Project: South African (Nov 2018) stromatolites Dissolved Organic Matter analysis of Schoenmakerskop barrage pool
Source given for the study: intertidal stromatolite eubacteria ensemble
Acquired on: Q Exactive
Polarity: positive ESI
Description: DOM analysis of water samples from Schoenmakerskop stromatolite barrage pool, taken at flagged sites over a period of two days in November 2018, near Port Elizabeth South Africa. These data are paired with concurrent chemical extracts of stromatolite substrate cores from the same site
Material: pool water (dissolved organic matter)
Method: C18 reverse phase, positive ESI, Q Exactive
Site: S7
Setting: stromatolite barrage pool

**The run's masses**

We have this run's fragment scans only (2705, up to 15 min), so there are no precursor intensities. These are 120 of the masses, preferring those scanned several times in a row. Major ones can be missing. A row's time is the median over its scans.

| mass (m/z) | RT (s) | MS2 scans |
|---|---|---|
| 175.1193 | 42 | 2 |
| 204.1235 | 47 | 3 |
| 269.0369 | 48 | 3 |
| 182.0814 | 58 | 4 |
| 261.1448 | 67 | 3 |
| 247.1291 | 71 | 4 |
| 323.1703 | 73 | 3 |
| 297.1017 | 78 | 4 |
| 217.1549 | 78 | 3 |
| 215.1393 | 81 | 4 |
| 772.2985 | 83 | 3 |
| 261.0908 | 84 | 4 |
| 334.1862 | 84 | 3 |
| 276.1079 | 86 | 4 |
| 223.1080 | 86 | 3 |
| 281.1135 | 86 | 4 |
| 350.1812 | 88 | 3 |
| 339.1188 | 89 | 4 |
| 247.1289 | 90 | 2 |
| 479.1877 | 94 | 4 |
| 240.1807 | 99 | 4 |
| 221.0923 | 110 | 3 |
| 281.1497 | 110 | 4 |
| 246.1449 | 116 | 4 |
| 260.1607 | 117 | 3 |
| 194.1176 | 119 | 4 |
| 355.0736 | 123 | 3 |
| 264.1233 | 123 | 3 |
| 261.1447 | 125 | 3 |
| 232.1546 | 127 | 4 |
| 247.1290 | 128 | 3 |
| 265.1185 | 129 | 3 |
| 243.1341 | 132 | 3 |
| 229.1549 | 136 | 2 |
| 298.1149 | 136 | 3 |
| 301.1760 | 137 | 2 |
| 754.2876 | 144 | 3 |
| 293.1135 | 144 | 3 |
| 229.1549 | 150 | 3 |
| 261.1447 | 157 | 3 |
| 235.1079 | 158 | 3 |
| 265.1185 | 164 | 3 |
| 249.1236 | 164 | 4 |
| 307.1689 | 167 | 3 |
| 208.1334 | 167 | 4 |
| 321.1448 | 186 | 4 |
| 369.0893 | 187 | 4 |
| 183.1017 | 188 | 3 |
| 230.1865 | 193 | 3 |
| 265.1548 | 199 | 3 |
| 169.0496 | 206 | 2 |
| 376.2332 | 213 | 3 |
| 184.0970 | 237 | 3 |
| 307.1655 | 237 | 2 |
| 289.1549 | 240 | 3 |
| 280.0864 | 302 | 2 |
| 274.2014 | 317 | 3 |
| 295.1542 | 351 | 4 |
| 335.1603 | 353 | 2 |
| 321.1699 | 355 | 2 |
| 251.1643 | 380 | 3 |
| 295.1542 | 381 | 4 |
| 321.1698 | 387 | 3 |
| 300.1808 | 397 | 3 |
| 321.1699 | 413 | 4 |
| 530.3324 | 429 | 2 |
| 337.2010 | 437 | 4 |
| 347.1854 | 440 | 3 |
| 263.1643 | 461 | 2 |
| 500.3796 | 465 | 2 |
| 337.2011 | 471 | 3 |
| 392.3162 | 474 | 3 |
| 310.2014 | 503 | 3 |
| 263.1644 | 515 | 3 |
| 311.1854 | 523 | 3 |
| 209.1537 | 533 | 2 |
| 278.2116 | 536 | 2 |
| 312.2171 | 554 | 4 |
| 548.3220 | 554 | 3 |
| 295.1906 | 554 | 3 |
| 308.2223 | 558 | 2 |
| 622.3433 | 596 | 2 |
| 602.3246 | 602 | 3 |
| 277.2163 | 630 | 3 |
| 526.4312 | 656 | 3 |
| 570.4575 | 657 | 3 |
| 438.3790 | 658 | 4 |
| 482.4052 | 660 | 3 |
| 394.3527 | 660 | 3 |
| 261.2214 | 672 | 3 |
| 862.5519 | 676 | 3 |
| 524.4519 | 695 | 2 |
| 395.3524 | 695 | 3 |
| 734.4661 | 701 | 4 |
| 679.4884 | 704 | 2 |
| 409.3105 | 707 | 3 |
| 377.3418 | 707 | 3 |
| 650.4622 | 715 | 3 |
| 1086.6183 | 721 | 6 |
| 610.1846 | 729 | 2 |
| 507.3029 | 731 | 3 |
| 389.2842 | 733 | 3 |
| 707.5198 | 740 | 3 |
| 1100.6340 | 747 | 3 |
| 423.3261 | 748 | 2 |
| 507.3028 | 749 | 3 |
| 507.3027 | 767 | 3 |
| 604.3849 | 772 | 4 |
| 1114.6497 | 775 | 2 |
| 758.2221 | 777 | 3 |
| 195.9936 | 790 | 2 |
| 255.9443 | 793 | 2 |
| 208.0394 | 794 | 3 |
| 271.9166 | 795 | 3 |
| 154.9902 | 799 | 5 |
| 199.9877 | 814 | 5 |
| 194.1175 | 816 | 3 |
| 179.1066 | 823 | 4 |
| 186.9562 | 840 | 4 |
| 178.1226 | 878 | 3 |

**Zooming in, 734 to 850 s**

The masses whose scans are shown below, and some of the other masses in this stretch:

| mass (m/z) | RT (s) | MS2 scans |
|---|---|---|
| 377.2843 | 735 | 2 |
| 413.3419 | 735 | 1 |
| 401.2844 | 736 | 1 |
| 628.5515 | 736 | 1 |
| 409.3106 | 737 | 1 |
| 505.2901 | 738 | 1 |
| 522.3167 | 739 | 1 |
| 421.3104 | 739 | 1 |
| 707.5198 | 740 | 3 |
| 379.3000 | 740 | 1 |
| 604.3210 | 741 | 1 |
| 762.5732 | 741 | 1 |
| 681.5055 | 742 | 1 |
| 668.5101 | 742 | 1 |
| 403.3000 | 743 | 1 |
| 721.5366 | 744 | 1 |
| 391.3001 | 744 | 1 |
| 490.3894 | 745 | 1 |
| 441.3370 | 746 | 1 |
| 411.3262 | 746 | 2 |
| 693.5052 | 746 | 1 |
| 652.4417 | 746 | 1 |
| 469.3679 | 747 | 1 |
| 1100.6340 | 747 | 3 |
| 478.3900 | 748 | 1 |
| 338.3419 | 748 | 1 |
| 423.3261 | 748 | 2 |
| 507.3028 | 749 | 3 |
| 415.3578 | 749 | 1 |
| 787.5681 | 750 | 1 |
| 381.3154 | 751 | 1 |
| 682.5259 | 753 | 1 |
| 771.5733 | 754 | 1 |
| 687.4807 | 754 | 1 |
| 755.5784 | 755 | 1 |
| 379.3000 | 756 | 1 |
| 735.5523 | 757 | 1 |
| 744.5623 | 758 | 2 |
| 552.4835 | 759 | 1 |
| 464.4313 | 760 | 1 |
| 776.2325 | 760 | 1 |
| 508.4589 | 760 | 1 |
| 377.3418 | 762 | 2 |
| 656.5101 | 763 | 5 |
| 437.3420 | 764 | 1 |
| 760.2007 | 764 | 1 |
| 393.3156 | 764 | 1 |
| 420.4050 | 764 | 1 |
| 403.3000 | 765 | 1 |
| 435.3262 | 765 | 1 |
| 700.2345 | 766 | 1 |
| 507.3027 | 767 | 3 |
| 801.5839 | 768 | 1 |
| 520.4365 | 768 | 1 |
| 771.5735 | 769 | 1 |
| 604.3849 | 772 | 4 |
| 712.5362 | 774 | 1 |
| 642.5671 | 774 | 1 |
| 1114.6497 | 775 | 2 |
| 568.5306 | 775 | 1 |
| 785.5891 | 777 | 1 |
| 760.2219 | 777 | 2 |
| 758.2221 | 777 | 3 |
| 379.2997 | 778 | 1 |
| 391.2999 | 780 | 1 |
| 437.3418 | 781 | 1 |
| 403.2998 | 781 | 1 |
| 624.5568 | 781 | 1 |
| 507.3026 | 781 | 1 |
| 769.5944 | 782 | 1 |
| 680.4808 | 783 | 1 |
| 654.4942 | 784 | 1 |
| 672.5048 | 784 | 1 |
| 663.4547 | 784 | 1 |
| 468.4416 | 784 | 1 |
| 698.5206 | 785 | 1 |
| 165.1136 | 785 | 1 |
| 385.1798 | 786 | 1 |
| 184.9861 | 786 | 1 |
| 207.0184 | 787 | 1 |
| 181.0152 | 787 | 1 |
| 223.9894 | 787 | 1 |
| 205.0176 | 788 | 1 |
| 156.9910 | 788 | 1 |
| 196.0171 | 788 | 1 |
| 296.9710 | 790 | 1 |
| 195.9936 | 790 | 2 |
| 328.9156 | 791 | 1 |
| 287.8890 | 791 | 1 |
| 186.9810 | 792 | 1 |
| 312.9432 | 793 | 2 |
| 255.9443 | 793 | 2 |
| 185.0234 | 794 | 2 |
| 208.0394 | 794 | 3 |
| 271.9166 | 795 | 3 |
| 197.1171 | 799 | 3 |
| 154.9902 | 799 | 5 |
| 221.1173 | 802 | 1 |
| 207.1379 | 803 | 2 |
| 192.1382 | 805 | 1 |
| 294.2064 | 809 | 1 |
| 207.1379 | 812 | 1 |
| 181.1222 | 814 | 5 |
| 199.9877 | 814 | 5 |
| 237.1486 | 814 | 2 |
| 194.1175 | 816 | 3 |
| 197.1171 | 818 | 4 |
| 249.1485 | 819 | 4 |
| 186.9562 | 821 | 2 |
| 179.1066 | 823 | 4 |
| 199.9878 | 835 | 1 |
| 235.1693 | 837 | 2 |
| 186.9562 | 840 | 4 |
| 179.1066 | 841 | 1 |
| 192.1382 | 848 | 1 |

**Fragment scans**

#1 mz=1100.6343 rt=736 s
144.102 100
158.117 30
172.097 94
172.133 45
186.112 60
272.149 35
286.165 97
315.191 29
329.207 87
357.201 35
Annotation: Likely formula C52H86N6O18 ([M+NH4]+, ion C52H90N7O18+). Likely class: Peptidomimetics.
Peak assignments:
  357.201 = C17H29N2O6+
  329.207 = C16H29N2O5+
  315.191 = C15H27N2O5+
  286.165 = C14H24NO5+
  272.149 = C13H22NO5+
  186.112 = C9H16NO3+
  172.133 = C9H18NO2+
  172.097 = C8H14NO3+
  158.117 = C8H16NO2+
  144.102 = C7H14NO2+

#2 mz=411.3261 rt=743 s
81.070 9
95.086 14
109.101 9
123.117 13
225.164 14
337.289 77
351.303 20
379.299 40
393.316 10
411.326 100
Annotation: Composition C28H43O2+; not identified further.
Peak assignments:
  411.326 = C28H43O2+ precursor
  393.316 = C28H41O+ loss of H2O
  379.299 = C27H39O+ loss of CH4O
  337.289 = C25H37+ loss of C3H6O2
  225.164 = C17H21+
  123.117 = C9H15+
  109.101 = C8H13+
  95.086 = C7H11+
  81.070 = C6H9+

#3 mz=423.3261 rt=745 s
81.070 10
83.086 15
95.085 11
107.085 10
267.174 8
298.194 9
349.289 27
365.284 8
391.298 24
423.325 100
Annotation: Likely formula C29H46O4 ([M+H-2H2O]+, ion C29H43O2+). Likely class: Steroids and steroid derivatives.
Peak assignments:
  423.325 = C29H43O2+ precursor
  391.298 = C28H39O+ loss of CH4O
  365.284 = C26H37O+ loss of C3H6O
  349.289 = C26H37+ loss of C3H6O2
  298.194 = C20H26O2+•
  267.174 = C19H23O+
  107.085 = C8H11+
  95.085 = C7H11+
  83.086 = C6H11+
  81.070 = C6H9+

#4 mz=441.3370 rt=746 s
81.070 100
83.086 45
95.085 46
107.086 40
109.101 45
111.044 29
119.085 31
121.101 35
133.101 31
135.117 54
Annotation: Comes out with scan 3, and the two masses fit one molecule, C29H46O4, as [M+H-2H2O]+ there and [M+H-H2O]+ here. So this ion is probably C29H45O3+.
Peak assignments:
  135.117 = C10H15+
  119.085 = C9H11+
  109.101 = C8H13+
  107.086 = C8H11+
  95.085 = C7H11+
  83.086 = C6H11+
  81.070 = C6H9+

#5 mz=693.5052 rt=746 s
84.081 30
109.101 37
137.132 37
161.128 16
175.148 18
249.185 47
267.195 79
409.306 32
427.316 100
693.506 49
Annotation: Best formula C39H68N2O8 as [M+H]+; not identified further.
Peak assignments:
  693.506 = C39H69N2O8+ precursor
  427.316 = C23H43N2O5+
  409.306 = C23H41N2O4+
  267.195 = C16H27O3+
  249.185 = C16H25O2+
  175.148 = C13H19+
  161.128 = C7H17N2O2+
  137.132 = C10H17+
  109.101 = C8H13+
  84.081 = C5H10N+

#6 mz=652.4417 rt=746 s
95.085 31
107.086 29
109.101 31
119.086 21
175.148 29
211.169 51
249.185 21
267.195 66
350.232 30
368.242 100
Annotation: Tentative composition C36H62NO9+.
Peak assignments:
  368.242 = C20H34NO5+
  350.232 = C20H32NO4+
  267.195 = C16H27O3+
  249.185 = C16H25O2+
  211.169 = C13H23O2+
  175.148 = C13H19+
  119.086 = C9H11+
  109.101 = C8H13+
  107.086 = C8H11+
  95.085 = C7H11+

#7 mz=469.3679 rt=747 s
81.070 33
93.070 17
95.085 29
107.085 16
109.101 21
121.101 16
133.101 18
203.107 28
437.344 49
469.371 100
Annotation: Low-mass fragments fit 109.101 C8H13+, 107.085 C8H11+, 95.085 C7H11+, 93.070 C7H9+, 81.070 C6H9+. Formula: undetermined. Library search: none.

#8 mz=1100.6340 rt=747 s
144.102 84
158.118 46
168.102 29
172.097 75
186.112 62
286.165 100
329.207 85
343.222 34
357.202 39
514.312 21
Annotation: Likely formula C52H86N6O18 ([M+NH4]+, ion C52H90N7O18+). Likely class: Peptidomimetics.
Peak assignments:
  357.202 = C17H29N2O6+
  343.222 = C17H31N2O5+
  329.207 = C16H29N2O5+
  286.165 = C14H24NO5+
  186.112 = C9H16NO3+
  172.097 = C8H14NO3+
  168.102 = C9H14NO2+
  158.118 = C8H16NO2+
  144.102 = C7H14NO2+

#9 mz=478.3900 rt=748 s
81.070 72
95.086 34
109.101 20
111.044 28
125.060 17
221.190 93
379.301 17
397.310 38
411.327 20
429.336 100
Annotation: Likely formula C29H48O4 ([M+NH4]+, ion C29H52NO4+).
Peak assignments:
  429.336 = C28H45O3+
  397.310 = C27H41O2+
  379.301 = C27H39O+
  221.190 = C15H25O+
  125.060 = C7H9O2+
  111.044 = C6H7O2+
  109.101 = C8H13+
  95.086 = C7H11+
  81.070 = C6H9+

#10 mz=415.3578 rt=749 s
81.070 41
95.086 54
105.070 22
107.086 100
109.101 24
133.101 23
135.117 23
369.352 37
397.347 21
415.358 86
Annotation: Composition C28H47O2+; not identified further.
Peak assignments:
  415.358 = C28H47O2+ precursor
  397.347 = C28H45O+ loss of H2O
  369.352 = C27H45+ loss of CH2O2
  135.117 = C10H15+
  109.101 = C8H13+
  107.086 = C8H11+
  105.070 = C8H9+
  95.086 = C7H11+
  81.070 = C6H9+

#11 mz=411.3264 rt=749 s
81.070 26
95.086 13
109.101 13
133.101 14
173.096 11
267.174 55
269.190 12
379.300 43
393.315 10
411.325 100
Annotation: Composition C28H43O2+; not identified further. Likely class: Steroids and steroid derivatives.
Peak assignments:
  411.325 = C28H43O2+ precursor
  393.315 = C28H41O+ loss of H2O
  379.300 = C27H39O+ loss of CH4O
  269.190 = C19H25O+
  267.174 = C19H23O+
  173.096 = C12H13O+
  109.101 = C8H13+
  95.086 = C7H11+
  81.070 = C6H9+

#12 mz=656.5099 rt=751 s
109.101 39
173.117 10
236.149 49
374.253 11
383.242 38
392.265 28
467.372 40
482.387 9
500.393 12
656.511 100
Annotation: Composition C37H70NO8+; not identified further. Likely class: Glycerolipids.
Peak assignments:
  656.511 = C37H70NO8+ precursor
  500.393 = C28H54NO6+
  467.372 = C28H51O5+
  392.265 = C19H38NO7+
  383.242 = C21H35O6+
  374.253 = C19H36NO6+
  236.149 = C10H22NO5+
  173.117 = C9H17O3+
  109.101 = C8H13+

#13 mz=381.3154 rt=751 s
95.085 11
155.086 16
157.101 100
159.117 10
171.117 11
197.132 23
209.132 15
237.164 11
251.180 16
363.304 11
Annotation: Composition C27H41O+; not identified further. Likely class: Steroids and steroid derivatives.
Peak assignments:
  363.304 = C27H39+ loss of H2O
  237.164 = C18H21+
  209.132 = C16H17+
  197.132 = C15H17+
  171.117 = C13H15+
  159.117 = C12H15+
  157.101 = C12H13+
  155.086 = C12H11+
  95.085 = C7H11+
Structure candidates for C27H44O3 [M+H-2H2O]+, most likely first:
  CC(CCCC(C)(C)O)C1CCC2C3=CC=C4CC(O)CC(O)C4(C)C3CCC21C: 7%
  1alpha,25-Dihydroxy-previtamin D3, CC1=C(C=CC2=CCCC3(C)C2CCC3C(C)CCCC(C)(C)O)CC(O)CC1O: 6%
  CC(C)C(O)CCC(C)C1CCC2C3C=CC4=CC(O)CC(O)C4(C)C3CCC12C: 5%
  other: 82%

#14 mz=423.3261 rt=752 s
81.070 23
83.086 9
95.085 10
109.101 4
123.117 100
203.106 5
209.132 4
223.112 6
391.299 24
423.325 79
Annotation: Tentative composition C29H43O2+.
Peak assignments:
  423.325 = C29H43O2+ precursor
  391.299 = C28H39O+ loss of CH4O
  223.112 = C16H15O+
  209.132 = C16H17+
  203.106 = C13H15O2+
  123.117 = C9H15+
  109.101 = C8H13+
  95.085 = C7H11+
  83.086 = C6H11+
  81.070 = C6H9+

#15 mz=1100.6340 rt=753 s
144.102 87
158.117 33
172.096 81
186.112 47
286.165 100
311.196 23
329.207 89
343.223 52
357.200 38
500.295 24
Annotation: Likely formula C52H86N6O18 ([M+NH4]+, ion C52H90N7O18+). Likely class: Peptidomimetics.
Peak assignments:
  329.207 = C16H29N2O5+
  311.196 = C16H27N2O4+
  286.165 = C14H24NO5+
  186.112 = C9H16NO3+
  172.096 = C8H14NO3+
  158.117 = C8H16NO2+
  144.102 = C7H14NO2+

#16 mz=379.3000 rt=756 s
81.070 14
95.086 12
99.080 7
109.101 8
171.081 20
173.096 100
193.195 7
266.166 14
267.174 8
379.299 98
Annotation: Composition C27H39O+; not identified further. Likely class: Steroids and steroid derivatives.
Peak assignments:
  379.299 = C27H39O+ precursor
  267.174 = C19H23O+
  266.166 = C19H22O+•
  193.195 = C14H25+
  173.096 = C12H13O+
  171.081 = C12H11O+
  109.101 = C8H13+
  99.080 = C6H11O+
  95.086 = C7H11+
  81.070 = C6H9+

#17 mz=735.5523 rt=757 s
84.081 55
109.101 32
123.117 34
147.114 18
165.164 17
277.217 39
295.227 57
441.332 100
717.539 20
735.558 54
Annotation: Formula candidates: C42H75N2O8+, score 0.66. If right, neutral C42H74N2O8, [M+H]+. Under C42H75N2O8+: peaks explained: 717.539 C42H73N2O7+, 441.332 C24H45N2O5+, 295.227 C18H31O3+, 277.217 C18H29O2+, 165.164 C12H21+, 147.114 C6H15N2O2+, 123.117 C9H15+, 109.101 C8H13+, 84.081 C5H10N+. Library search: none.

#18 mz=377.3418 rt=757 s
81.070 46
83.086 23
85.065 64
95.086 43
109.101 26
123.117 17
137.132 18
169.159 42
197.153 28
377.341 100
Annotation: Tentative composition C25H45O2+.
Peak assignments:
  377.341 = C25H45O2+ precursor
  197.153 = C12H21O2+
  169.159 = C11H21O+
  137.132 = C10H17+
  123.117 = C9H15+
  109.101 = C8H13+
  95.086 = C7H11+
  85.065 = C5H9O+
  83.086 = C6H11+
  81.070 = C6H9+

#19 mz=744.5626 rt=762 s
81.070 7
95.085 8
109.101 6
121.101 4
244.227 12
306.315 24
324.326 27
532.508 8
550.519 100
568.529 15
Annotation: Likely formula C41H77NO10 ([M+H]+, ion C41H78NO10+). Likely class: Sphingolipids.
Peak assignments:
  568.529 = C35H70NO4+
  550.519 = C35H68NO3+
  532.508 = C35H66NO2+
  324.326 = C21H42NO+
  306.315 = C21H40N+
  244.227 = C14H30NO2+
  109.101 = C8H13+
  95.085 = C7H11+
  81.070 = C6H9+
Structure candidates for C41H77NO10 [M+H]+, most likely first:
  CCCCCCCCCCCCC(O)C(=O)NC(COC1OC(C(=O)O)C(O)C(O)C1O)C(O)CCCCCCCCCC1CC1CCCCCC: 50%
  other: 50%

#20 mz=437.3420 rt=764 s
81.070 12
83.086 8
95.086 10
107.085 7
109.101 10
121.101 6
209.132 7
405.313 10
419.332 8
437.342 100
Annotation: Composition C30H45O2+; not identified further.
Peak assignments:
  437.342 = C30H45O2+ precursor
  419.332 = C30H43O+ loss of H2O
  209.132 = C16H17+
  109.101 = C8H13+
  107.085 = C8H11+
  95.086 = C7H11+
  83.086 = C6H11+
  81.070 = C6H9+
Structure candidates for C30H46O3 [M+H-H2O]+, most likely first:
  Seocalcitol, C=C1C(=CC=C2CCCC3(C)C2CCC3C(C)C=CC=CC(O)(CC)CC)CC(O)CC1O: 12%
  other: 88%

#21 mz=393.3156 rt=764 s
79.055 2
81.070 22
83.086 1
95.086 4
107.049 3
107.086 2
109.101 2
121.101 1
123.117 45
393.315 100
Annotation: Composition C28H41O+; not identified further. Likely class: Steroids and steroid derivatives.
Peak assignments:
  393.315 = C28H41O+ precursor
  123.117 = C9H15+
  107.049 = C7H7O+
  95.086 = C7H11+
  81.070 = C6H9+

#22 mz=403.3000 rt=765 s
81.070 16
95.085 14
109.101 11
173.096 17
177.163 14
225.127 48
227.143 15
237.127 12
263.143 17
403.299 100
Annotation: Formula candidates: C29H39O+, score 0.90. Under C29H39O+: fragment formulas: 263.143 C19H19O+, 237.127 C17H17O+, 227.143 C16H19O+, 225.127 C16H17O+, 177.163 C13H21+, 173.096 C12H13O+, 109.101 C8H13+, 95.085 C7H11+, 81.070 C6H9+. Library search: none.

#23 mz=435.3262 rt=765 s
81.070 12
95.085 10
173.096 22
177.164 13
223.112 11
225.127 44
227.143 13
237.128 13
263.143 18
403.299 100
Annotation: Tentative composition C30H43O2+.
Peak assignments:
  403.299 = C29H39O+ loss of CH4O
  263.143 = C19H19O+
  237.128 = C17H17O+
  227.143 = C16H19O+
  225.127 = C16H17O+
  223.112 = C16H15O+
  177.164 = C13H21+
  173.096 = C12H13O+
  95.085 = C7H11+
  81.070 = C6H9+

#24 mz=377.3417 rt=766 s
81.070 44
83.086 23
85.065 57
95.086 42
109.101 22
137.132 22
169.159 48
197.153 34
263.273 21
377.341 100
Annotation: Tentative composition C25H45O2+.
Peak assignments:
  377.341 = C25H45O2+ precursor
  263.273 = C19H35+
  197.153 = C12H21O2+
  169.159 = C11H21O+
  137.132 = C10H17+
  109.101 = C8H13+
  95.086 = C7H11+
  85.065 = C5H9O+
  83.086 = C6H11+
  81.070 = C6H9+

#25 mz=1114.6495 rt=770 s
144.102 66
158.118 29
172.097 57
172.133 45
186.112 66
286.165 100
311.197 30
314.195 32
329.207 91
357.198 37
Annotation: Likely formula C53H88N6O18 ([M+NH4]+, ion C53H92N7O18+). Likely class: Peptidomimetics.
Peak assignments:
  357.198 = C12H29N4O8+
  329.207 = C16H29N2O5+
  314.195 = C16H28NO5+
  311.197 = C16H27N2O4+
  286.165 = C14H24NO5+
  186.112 = C9H16NO3+
  172.133 = C9H18NO2+
  172.097 = C8H14NO3+
  158.118 = C8H16NO2+
  144.102 = C7H14NO2+

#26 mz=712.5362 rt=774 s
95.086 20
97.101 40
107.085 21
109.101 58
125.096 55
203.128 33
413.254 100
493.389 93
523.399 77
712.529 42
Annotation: Best formula C40H73NO9 as [M+H]+; not identified further.
Peak assignments:
  712.529 = C40H74NO9+ precursor
  523.399 = C31H55O6+
  493.389 = C30H53O5+
  413.254 = C22H37O7+
  203.128 = C10H19O4+
  125.096 = C8H13O+
  109.101 = C8H13+
  107.085 = C8H11+
  97.101 = C7H13+
  95.086 = C7H11+

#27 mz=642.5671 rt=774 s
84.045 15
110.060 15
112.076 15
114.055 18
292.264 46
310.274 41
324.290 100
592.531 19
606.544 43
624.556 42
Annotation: Likely formula C38H75NO6 ([M+H]+, ion C38H76NO6+).
Peak assignments:
  624.556 = C38H74NO5+ loss of H2O
  606.544 = C38H72NO4+ loss of 2 H2O
  592.531 = C37H70NO4+
  324.290 = C20H38NO2+
  310.274 = C19H36NO2+
  292.264 = C19H34NO+
  114.055 = C5H8NO2+
  112.076 = C6H10NO+
  110.060 = C6H8NO+
  84.045 = C4H6NO+

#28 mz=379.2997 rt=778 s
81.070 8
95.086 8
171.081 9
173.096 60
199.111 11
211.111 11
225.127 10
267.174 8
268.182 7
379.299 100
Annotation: Composition C27H39O+; not identified further. Likely class: Steroids and steroid derivatives.
Peak assignments:
  379.299 = C27H39O+ precursor
  268.182 = C19H24O+•
  267.174 = C19H23O+
  225.127 = C16H17O+
  211.111 = C15H15O+
  199.111 = C14H15O+
  173.096 = C12H13O+
  171.081 = C12H11O+
  95.086 = C7H11+
  81.070 = C6H9+

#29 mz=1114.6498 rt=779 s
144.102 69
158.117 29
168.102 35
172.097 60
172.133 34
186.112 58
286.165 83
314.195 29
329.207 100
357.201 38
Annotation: Likely formula C53H88N6O18 ([M+NH4]+, ion C53H92N7O18+). Likely class: Peptidomimetics.
Peak assignments:
  329.207 = C16H29N2O5+
  314.195 = C14H26N4O4+•
  286.165 = C14H24NO5+
  186.112 = C9H16NO3+
  172.133 = C9H18NO2+
  172.097 = C8H14NO3+
  168.102 = C9H14NO2+
  158.117 = C8H16NO2+
  144.102 = C7H14NO2+

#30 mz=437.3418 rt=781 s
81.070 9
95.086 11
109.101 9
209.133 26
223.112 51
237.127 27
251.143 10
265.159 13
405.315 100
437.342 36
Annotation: Tentative composition C30H45O2+.
Peak assignments:
  437.342 = C30H45O2+ precursor
  405.315 = C29H41O+ loss of CH4O
  265.159 = C19H21O+
  251.143 = C18H19O+
  237.127 = C17H17O+
  223.112 = C16H15O+
  209.133 = C16H17+
  109.101 = C8H13+
  95.086 = C7H11+
  81.070 = C6H9+

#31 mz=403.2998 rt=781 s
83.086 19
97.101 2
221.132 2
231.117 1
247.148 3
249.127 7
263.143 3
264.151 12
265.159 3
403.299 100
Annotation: Precursor ion composition C29H39O+; no structure assigned.
Peak assignments:
  403.299 = C29H39O+ precursor
  265.159 = C19H21O+
  264.151 = C19H20O+•
  263.143 = C19H19O+
  249.127 = C18H17O+
  247.148 = C19H19+
  231.117 = C18H15+
  221.132 = C17H17+
  97.101 = C7H13+
  83.086 = C6H11+

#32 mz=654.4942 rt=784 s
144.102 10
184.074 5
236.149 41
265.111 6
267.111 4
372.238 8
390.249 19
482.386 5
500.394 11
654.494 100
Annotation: Formula candidates: C37H68NO8+, score 0.68. Under C37H68NO8+: peaks explained: 500.394 C28H54NO6+, 390.249 C19H36NO7+, 372.238 C19H34NO6+, 236.149 C10H22NO5+, 144.102 C7H14NO2+. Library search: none.

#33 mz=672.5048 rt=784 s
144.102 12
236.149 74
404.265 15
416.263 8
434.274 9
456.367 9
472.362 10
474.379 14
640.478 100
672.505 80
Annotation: Tentative composition C37H70NO9+.
Peak assignments:
  672.505 = C37H70NO9+ precursor
  640.478 = C36H66NO8+ loss of CH4O
  474.379 = C26H52NO6+
  472.362 = C26H50NO6+
  456.367 = C26H50NO5+
  434.274 = C21H40NO8+
  416.263 = C21H38NO7+
  404.265 = C20H38NO7+
  236.149 = C10H22NO5+

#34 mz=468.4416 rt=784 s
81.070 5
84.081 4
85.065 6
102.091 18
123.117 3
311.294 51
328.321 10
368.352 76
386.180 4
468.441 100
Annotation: [M+H]+ of C29H57NO3; a weak lead is CCCCCCCCCCCCCCCCCC(=O)OCCN1C(C)(C)CC(O)CC1(C)C or something close to it. Likely class: Fatty Acyls.
Peak assignments:
  468.441 = C29H58NO3+ precursor
  368.352 = C23H46NO2+
  328.321 = C20H42NO2+
  311.294 = C20H39O2+
  123.117 = C9H15+
  102.091 = C5H12NO+
  85.065 = C5H9O+
  84.081 = C5H10N+
  81.070 = C6H9+
Structure candidates for C29H57NO3 [M+H]+, most likely first:
  CCCCCCCCCCCCCCCCCC(=O)OCCN1C(C)(C)CC(O)CC1(C)C: 41%
  other: 59%

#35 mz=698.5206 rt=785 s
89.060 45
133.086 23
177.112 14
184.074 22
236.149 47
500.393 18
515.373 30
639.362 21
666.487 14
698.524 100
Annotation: Low-mass fragments fit 89.060 C4H9O2+. Often a marker: 89.060 (polyethylene glycol unit); isomers are possible. Formula: undetermined. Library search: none.

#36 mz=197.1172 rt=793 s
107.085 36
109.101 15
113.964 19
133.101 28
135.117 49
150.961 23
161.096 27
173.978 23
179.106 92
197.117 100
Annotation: Formula C11H16O3, ion [M+H]+. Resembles Loliolide (CC1(C)CC(O)CC2(C)OC(=O)C=C12) but not peak for peak; possibly an isomer. (Organoheterocyclic compounds / Benzofurans).
Peak assignments:
  197.117 = C11H17O3+ precursor
  179.106 = C11H15O2+ loss of H2O
  161.096 = C11H13O+ loss of 2 H2O
  135.117 = C10H15+ loss of CH2O3
  109.101 = C8H13+ loss of C3H4O3
  107.085 = C8H11+ loss of C3H6O3

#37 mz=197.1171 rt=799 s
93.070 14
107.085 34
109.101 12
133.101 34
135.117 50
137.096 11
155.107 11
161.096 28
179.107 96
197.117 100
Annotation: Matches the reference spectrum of Loliolide. Formula C11H16O3, ion [M+H]+, structure CC1(C)CC(O)CC2(C)OC(=O)C=C12. Compound class: Benzofurans.
Peak assignments:
  197.117 = C11H17O3+ precursor
  179.107 = C11H15O2+ loss of H2O
  161.096 = C11H13O+ loss of 2 H2O
  137.096 = C9H13O+ loss of C2H4O2
  135.117 = C10H15+ loss of CH2O3
  109.101 = C8H13+ loss of C3H4O3
  107.085 = C8H11+ loss of C3H6O3
  93.070 = C7H9+

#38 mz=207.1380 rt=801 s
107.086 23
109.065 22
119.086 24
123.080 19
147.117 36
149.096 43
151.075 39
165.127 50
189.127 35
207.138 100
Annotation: Composition C13H19O2+; not identified further.
Peak assignments:
  207.138 = C13H19O2+ precursor
  189.127 = C13H17O+ loss of H2O
  165.127 = C11H17O+ loss of C2H2O
  151.075 = C9H11O2+ loss of C4H8
  149.096 = C10H13O+ loss of C3H6O
  147.117 = C11H15+ loss of C2H4O2
  119.086 = C9H11+ loss of C4H8O2
  109.065 = C7H9O+ loss of C6H10O
  107.086 = C8H11+

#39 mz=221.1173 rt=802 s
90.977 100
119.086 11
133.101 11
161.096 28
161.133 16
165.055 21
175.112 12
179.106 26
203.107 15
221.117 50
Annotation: Composition C13H17O3+; not identified further.
Peak assignments:
  221.117 = C13H17O3+ precursor
  203.107 = C13H15O2+ loss of H2O
  179.106 = C11H15O2+ loss of C2H2O
  175.112 = C12H15O+ loss of CH2O2
  165.055 = C9H9O3+ loss of C4H8
  161.096 = C11H13O+ loss of C2H4O2
  119.086 = C9H11+

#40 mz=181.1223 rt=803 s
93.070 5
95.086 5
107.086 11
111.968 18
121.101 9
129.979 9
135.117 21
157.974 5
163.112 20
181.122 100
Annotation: Composition C11H17O2+; not identified further.
Peak assignments:
  181.122 = C11H17O2+ precursor
  163.112 = C11H15O+ loss of H2O
  135.117 = C10H15+ loss of CH2O2
  107.086 = C8H11+ loss of C3H6O2
  95.086 = C7H11+ loss of C4H6O2
  93.070 = C7H9+ loss of C4H8O2
Structure candidates for C11H16O2 [M+H]+, most likely first:
  Dihydroactinidiolide, CC1(C)CCCC2(C)OC(=O)C=C12: 34%
  other: 66%

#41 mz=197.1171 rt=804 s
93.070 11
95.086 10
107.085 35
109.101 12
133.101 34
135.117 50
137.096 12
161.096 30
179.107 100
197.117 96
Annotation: Neutral formula C11H16O3 ([M+H]+); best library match Loliolide, SMILES CC1(C)CC(O)CC2(C)OC(=O)C=C12. Class: Benzofurans.
Peak assignments:
  197.117 = C11H17O3+ precursor
  179.107 = C11H15O2+ loss of H2O
  161.096 = C11H13O+ loss of 2 H2O
  137.096 = C9H13O+ loss of C2H4O2
  135.117 = C10H15+ loss of CH2O3
  109.101 = C8H13+ loss of C3H4O3
  107.085 = C8H11+ loss of C3H6O3
  95.086 = C7H11+
  93.070 = C7H9+

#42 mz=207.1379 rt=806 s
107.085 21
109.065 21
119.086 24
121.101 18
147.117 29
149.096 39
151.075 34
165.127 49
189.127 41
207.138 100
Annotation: Composition C13H19O2+; not identified further.
Peak assignments:
  207.138 = C13H19O2+ precursor
  189.127 = C13H17O+ loss of H2O
  165.127 = C11H17O+ loss of C2H2O
  151.075 = C9H11O2+ loss of C4H8
  149.096 = C10H13O+ loss of C3H6O
  147.117 = C11H15+ loss of C2H4O2
  119.086 = C9H11+ loss of C4H8O2
  109.065 = C7H9O+ loss of C6H10O
  107.085 = C8H11+
Structure candidates for C13H18O2 [M+H]+, most likely first:
  4-Oxo-b-ionone, CC(=O)C=CC1=C(C)C(=O)CCC1(C)C: 11%
  3,5,5-trimethyl-4-[(E)-3-oxobut-1-enyl]cyclohex-2-en-1-one, CC(=O)C=CC1C(C)=CC(=O)CC1(C)C: 6%
  other: 83%

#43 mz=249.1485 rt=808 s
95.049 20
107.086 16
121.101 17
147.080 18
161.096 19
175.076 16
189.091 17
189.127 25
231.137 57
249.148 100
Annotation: Likely formula C15H20O3 ([M+H]+, ion C15H21O3+).
Peak assignments:
  249.148 = C15H21O3+ precursor
  231.137 = C15H19O2+ loss of H2O
  189.127 = C13H17O+ loss of C2H4O2
  189.091 = C12H13O2+ loss of C3H8O
  175.076 = C11H11O2+ loss of C4H10O
  161.096 = C11H13O+ loss of C4H8O2
  147.080 = C10H11O+
  107.086 = C8H11+
  95.049 = C6H7O+

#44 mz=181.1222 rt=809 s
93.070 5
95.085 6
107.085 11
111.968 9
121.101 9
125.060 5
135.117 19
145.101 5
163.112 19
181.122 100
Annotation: Composition C11H17O2+; not identified further.
Peak assignments:
  181.122 = C11H17O2+ precursor
  163.112 = C11H15O+ loss of H2O
  135.117 = C10H15+ loss of CH2O2
  125.060 = C7H9O2+ loss of C4H8
  107.085 = C8H11+ loss of C3H6O2
  95.085 = C7H11+ loss of C4H6O2
  93.070 = C7H9+ loss of C4H8O2

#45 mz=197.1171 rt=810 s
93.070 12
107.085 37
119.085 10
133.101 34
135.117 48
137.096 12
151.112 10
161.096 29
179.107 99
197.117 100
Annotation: Level 2: Loliolide | C11H16O3 | [M+H]+ | CC1(C)CC(O)CC2(C)OC(=O)C=C12. Class: Benzofurans.
Peak assignments:
  197.117 = C11H17O3+ precursor
  179.107 = C11H15O2+ loss of H2O
  161.096 = C11H13O+ loss of 2 H2O
  151.112 = C10H15O+ loss of CH2O2
  137.096 = C9H13O+ loss of C2H4O2
  135.117 = C10H15+ loss of CH2O3
  119.085 = C9H11+ loss of C2H6O3
  107.085 = C8H11+ loss of C3H6O3
  93.070 = C7H9+

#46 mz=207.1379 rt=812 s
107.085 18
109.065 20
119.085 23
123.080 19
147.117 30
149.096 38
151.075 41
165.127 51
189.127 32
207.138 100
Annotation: Composition C13H19O2+; not identified further.
Peak assignments:
  207.138 = C13H19O2+ precursor
  189.127 = C13H17O+ loss of H2O
  165.127 = C11H17O+ loss of C2H2O
  151.075 = C9H11O2+ loss of C4H8
  149.096 = C10H13O+ loss of C3H6O
  147.117 = C11H15+ loss of C2H4O2
  119.085 = C9H11+ loss of C4H8O2
  109.065 = C7H9O+ loss of C6H10O
  107.085 = C8H11+
Structure candidates for C13H18O2 [M+H]+, most likely first:
  4-Oxo-b-ionone, CC(=O)C=CC1=C(C)C(=O)CCC1(C)C: 11%
  3,5,5-trimethyl-4-[(E)-3-oxobut-1-enyl]cyclohex-2-en-1-one, CC(=O)C=CC1C(C)=CC(=O)CC1(C)C: 6%
  other: 83%

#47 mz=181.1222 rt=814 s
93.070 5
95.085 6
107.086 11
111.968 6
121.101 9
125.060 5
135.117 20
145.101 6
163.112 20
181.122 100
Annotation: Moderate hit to Dihydroactinidiolide, CC1(C)CCCC2(C)OC(=O)C=C12; C11H16O2 as [M+H]+. The formula is firmer than the structure. (Organoheterocyclic compounds / Benzofurans).
Peak assignments:
  181.122 = C11H17O2+ precursor
  163.112 = C11H15O+ loss of H2O
  135.117 = C10H15+ loss of CH2O2
  125.060 = C7H9O2+ loss of C4H8
  107.086 = C8H11+ loss of C3H6O2
  95.085 = C7H11+ loss of C4H6O2
  93.070 = C7H9+ loss of C4H8O2

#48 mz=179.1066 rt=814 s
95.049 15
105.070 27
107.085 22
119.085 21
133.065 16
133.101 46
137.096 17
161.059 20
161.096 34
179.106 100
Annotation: Composition C11H15O2+; not identified further.
Peak assignments:
  179.106 = C11H15O2+ precursor
  161.096 = C11H13O+ loss of H2O
  137.096 = C9H13O+ loss of C2H2O
  133.065 = C9H9O+ loss of C2H6O
  119.085 = C9H11+ loss of C2H4O2
  107.085 = C8H11+ loss of C3H4O2
  105.070 = C8H9+ loss of C3H6O2
  95.049 = C6H7O+ loss of C5H8O

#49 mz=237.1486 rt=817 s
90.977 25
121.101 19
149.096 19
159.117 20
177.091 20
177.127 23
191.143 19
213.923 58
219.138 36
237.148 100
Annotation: Likely formula C14H20O3 ([M+H]+, ion C14H21O3+).
Peak assignments:
  237.148 = C14H21O3+ precursor
  219.138 = C14H19O2+ loss of H2O
  191.143 = C13H19O+ loss of CH2O2
  177.127 = C12H17O+ loss of C2H4O2
  177.091 = C11H13O2+ loss of C3H8O
  159.117 = C12H15+ loss of C2H6O3
  149.096 = C10H13O+ loss of C4H8O2

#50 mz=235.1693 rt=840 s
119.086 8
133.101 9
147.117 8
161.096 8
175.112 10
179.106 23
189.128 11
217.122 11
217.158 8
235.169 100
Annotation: Composition C15H23O2+; not identified further.
Peak assignments:
  235.169 = C15H23O2+ precursor
  217.158 = C15H21O+ loss of H2O
  189.128 = C13H17O+ loss of C2H6O
  179.106 = C11H15O2+ loss of C4H8
  175.112 = C12H15O+ loss of C3H8O
  161.096 = C11H13O+ loss of C4H10O
  147.117 = C11H15+ loss of C4H8O2
  119.086 = C9H11+
Structure candidates for C15H22O2 [M+H]+, most likely first:
  Polygodial, CC1(C)CCCC2(C)C(C=O)C(C=O)=CCC12: 16%
  other: 84%

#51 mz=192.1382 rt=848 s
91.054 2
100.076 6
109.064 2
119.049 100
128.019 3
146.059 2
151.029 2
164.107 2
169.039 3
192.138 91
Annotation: Composition C12H18NO+; not identified further. Likely class: Benzene and substituted derivatives. This scan alone may not settle the call.
Peak assignments:
  192.138 = C12H18NO+ precursor
  119.049 = C8H7O+ loss of C4H11N
  100.076 = C5H10NO+ loss of C7H8

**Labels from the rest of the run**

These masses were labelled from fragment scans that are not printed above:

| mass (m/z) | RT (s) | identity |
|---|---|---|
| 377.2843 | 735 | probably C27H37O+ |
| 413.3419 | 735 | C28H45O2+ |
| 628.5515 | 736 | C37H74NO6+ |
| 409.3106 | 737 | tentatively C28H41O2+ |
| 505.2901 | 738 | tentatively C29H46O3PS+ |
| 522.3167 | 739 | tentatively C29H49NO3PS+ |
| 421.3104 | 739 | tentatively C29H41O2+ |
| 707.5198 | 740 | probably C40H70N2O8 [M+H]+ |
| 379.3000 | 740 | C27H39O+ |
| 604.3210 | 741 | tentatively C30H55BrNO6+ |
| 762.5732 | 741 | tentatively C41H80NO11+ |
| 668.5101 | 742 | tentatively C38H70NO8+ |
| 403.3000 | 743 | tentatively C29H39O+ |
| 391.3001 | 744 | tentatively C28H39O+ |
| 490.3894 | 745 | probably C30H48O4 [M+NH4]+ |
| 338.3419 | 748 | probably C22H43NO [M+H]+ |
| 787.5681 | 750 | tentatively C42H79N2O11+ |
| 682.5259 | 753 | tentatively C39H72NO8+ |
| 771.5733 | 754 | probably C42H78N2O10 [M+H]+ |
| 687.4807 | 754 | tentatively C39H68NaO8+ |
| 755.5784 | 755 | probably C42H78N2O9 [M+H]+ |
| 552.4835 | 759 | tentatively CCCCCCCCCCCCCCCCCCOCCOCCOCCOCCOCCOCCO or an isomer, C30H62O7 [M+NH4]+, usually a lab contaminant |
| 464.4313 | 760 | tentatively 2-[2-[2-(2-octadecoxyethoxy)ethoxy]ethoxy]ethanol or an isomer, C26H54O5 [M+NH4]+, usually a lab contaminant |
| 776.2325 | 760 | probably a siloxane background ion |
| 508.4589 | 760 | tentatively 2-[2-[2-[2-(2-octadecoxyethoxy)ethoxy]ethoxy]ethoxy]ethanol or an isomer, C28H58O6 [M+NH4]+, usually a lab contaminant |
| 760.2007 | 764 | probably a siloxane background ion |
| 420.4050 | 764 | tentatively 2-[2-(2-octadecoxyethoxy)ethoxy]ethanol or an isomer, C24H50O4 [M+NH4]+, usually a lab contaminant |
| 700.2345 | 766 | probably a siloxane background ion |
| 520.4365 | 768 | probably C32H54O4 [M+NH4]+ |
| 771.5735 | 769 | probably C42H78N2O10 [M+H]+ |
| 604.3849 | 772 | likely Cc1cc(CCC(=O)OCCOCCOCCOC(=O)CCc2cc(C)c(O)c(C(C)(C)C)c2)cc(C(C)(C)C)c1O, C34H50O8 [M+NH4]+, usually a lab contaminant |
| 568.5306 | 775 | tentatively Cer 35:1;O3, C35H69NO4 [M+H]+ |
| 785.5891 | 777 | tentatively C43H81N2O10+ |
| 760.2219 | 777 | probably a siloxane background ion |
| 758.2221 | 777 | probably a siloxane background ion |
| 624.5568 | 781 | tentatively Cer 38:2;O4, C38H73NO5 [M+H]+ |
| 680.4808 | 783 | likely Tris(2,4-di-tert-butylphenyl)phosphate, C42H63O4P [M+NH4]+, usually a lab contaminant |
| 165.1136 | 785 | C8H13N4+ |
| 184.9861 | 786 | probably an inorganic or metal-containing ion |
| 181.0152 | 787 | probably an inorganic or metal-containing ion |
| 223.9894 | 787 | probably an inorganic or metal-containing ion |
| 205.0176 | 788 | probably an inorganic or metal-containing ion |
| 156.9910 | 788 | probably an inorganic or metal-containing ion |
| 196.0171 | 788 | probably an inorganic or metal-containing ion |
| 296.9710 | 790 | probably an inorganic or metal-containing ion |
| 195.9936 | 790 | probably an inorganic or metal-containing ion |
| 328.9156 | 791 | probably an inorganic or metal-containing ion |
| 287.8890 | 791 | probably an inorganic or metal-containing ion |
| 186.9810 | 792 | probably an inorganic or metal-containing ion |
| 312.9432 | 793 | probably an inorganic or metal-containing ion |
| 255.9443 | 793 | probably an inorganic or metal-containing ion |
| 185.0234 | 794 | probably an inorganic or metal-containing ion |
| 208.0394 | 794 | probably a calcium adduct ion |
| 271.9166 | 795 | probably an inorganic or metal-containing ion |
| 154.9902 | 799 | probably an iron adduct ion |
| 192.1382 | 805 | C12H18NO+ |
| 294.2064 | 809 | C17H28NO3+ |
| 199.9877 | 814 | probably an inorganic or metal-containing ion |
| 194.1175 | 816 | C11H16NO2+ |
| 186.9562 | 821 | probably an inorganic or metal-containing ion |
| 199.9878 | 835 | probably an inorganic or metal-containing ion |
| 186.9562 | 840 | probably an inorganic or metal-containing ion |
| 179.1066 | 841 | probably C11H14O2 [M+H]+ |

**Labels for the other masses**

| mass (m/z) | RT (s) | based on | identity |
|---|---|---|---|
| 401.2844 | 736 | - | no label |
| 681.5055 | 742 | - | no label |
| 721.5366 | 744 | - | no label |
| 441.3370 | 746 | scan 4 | C29H45O3+ |
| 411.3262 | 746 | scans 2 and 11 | C28H43O2+ |
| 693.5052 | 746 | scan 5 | probably C39H68N2O8 [M+H]+ |
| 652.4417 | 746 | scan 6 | tentatively C36H62NO9+ |
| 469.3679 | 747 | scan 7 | no label |
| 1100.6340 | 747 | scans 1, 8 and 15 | probably C52H86N6O18 [M+NH4]+ |
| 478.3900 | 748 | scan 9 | probably C29H48O4 [M+NH4]+ |
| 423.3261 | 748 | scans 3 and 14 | probably C29H46O4 [M+H-2H2O]+ |
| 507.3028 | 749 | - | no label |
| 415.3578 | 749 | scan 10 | C28H47O2+ |
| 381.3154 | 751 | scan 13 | C27H41O+ |
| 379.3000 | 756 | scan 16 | C27H39O+ |
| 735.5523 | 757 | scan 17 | no label |
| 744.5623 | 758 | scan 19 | probably C41H77NO10 [M+H]+ |
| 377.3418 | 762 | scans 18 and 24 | tentatively C25H45O2+ |
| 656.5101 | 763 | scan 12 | C37H70NO8+ |
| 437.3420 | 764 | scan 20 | C30H45O2+ |
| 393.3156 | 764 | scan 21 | C28H41O+ |
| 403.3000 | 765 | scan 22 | no label |
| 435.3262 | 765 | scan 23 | tentatively C30H43O2+ |
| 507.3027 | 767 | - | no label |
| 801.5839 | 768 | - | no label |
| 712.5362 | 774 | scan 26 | probably C40H73NO9 [M+H]+ |
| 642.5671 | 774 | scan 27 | probably C38H75NO6 [M+H]+ |
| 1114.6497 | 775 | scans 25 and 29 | probably C53H88N6O18 [M+NH4]+ |
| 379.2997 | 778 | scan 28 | C27H39O+ |
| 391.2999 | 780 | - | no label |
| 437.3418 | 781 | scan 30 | tentatively C30H45O2+ |
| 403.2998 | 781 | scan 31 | C29H39O+ |
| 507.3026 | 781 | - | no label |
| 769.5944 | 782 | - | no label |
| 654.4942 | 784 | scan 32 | no label |
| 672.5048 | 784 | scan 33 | tentatively C37H70NO9+ |
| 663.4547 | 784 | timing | probably [M+H]+ of the molecule that gives 680.4808 (likely Tris(2,4-di-tert-butylphenyl)phosphate), usually a lab contaminant |
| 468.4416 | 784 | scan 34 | tentatively CCCCCCCCCCCCCCCCCC(=O)OCCN1C(C)(C)CC(O)CC1(C)C or an isomer, C29H57NO3 [M+H]+, usually a lab contaminant |
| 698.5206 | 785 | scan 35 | no label |
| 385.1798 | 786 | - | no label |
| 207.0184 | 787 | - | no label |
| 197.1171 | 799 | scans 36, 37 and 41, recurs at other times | putatively Loliolide, C11H16O3 [M+H]+ (perhaps background, or a peak's tail) |
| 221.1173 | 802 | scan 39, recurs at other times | C13H17O3+ (perhaps background, or a peak's tail) |
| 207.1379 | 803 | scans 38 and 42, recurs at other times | C13H19O2+ (perhaps background, or a peak's tail) |
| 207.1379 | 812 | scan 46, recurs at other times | C13H19O2+ (perhaps background, or a peak's tail) |
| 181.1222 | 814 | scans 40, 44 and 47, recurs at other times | tentatively Dihydroactinidiolide or an isomer, C11H16O2 [M+H]+ (perhaps background, or a peak's tail) |
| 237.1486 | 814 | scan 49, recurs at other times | probably C14H20O3 [M+H]+ (perhaps background, or a peak's tail) |
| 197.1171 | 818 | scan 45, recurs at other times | putatively Loliolide, C11H16O3 [M+H]+ (perhaps background, or a peak's tail) |
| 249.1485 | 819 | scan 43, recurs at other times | probably C15H20O3 [M+H]+ (perhaps background, or a peak's tail) |
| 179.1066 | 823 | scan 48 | C11H15O2+ |
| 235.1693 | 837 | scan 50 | C15H23O2+ |
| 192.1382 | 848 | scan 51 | probably C12H18NO+ |

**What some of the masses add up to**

- At 783 s, 2 masses probably come from one molecule, likely Tris(2,4-di-tert-butylphenyl)phosphate (C42H63O4P), usually a lab contaminant: 680.4808 [M+NH4]+ and 663.4547 [M+H]+.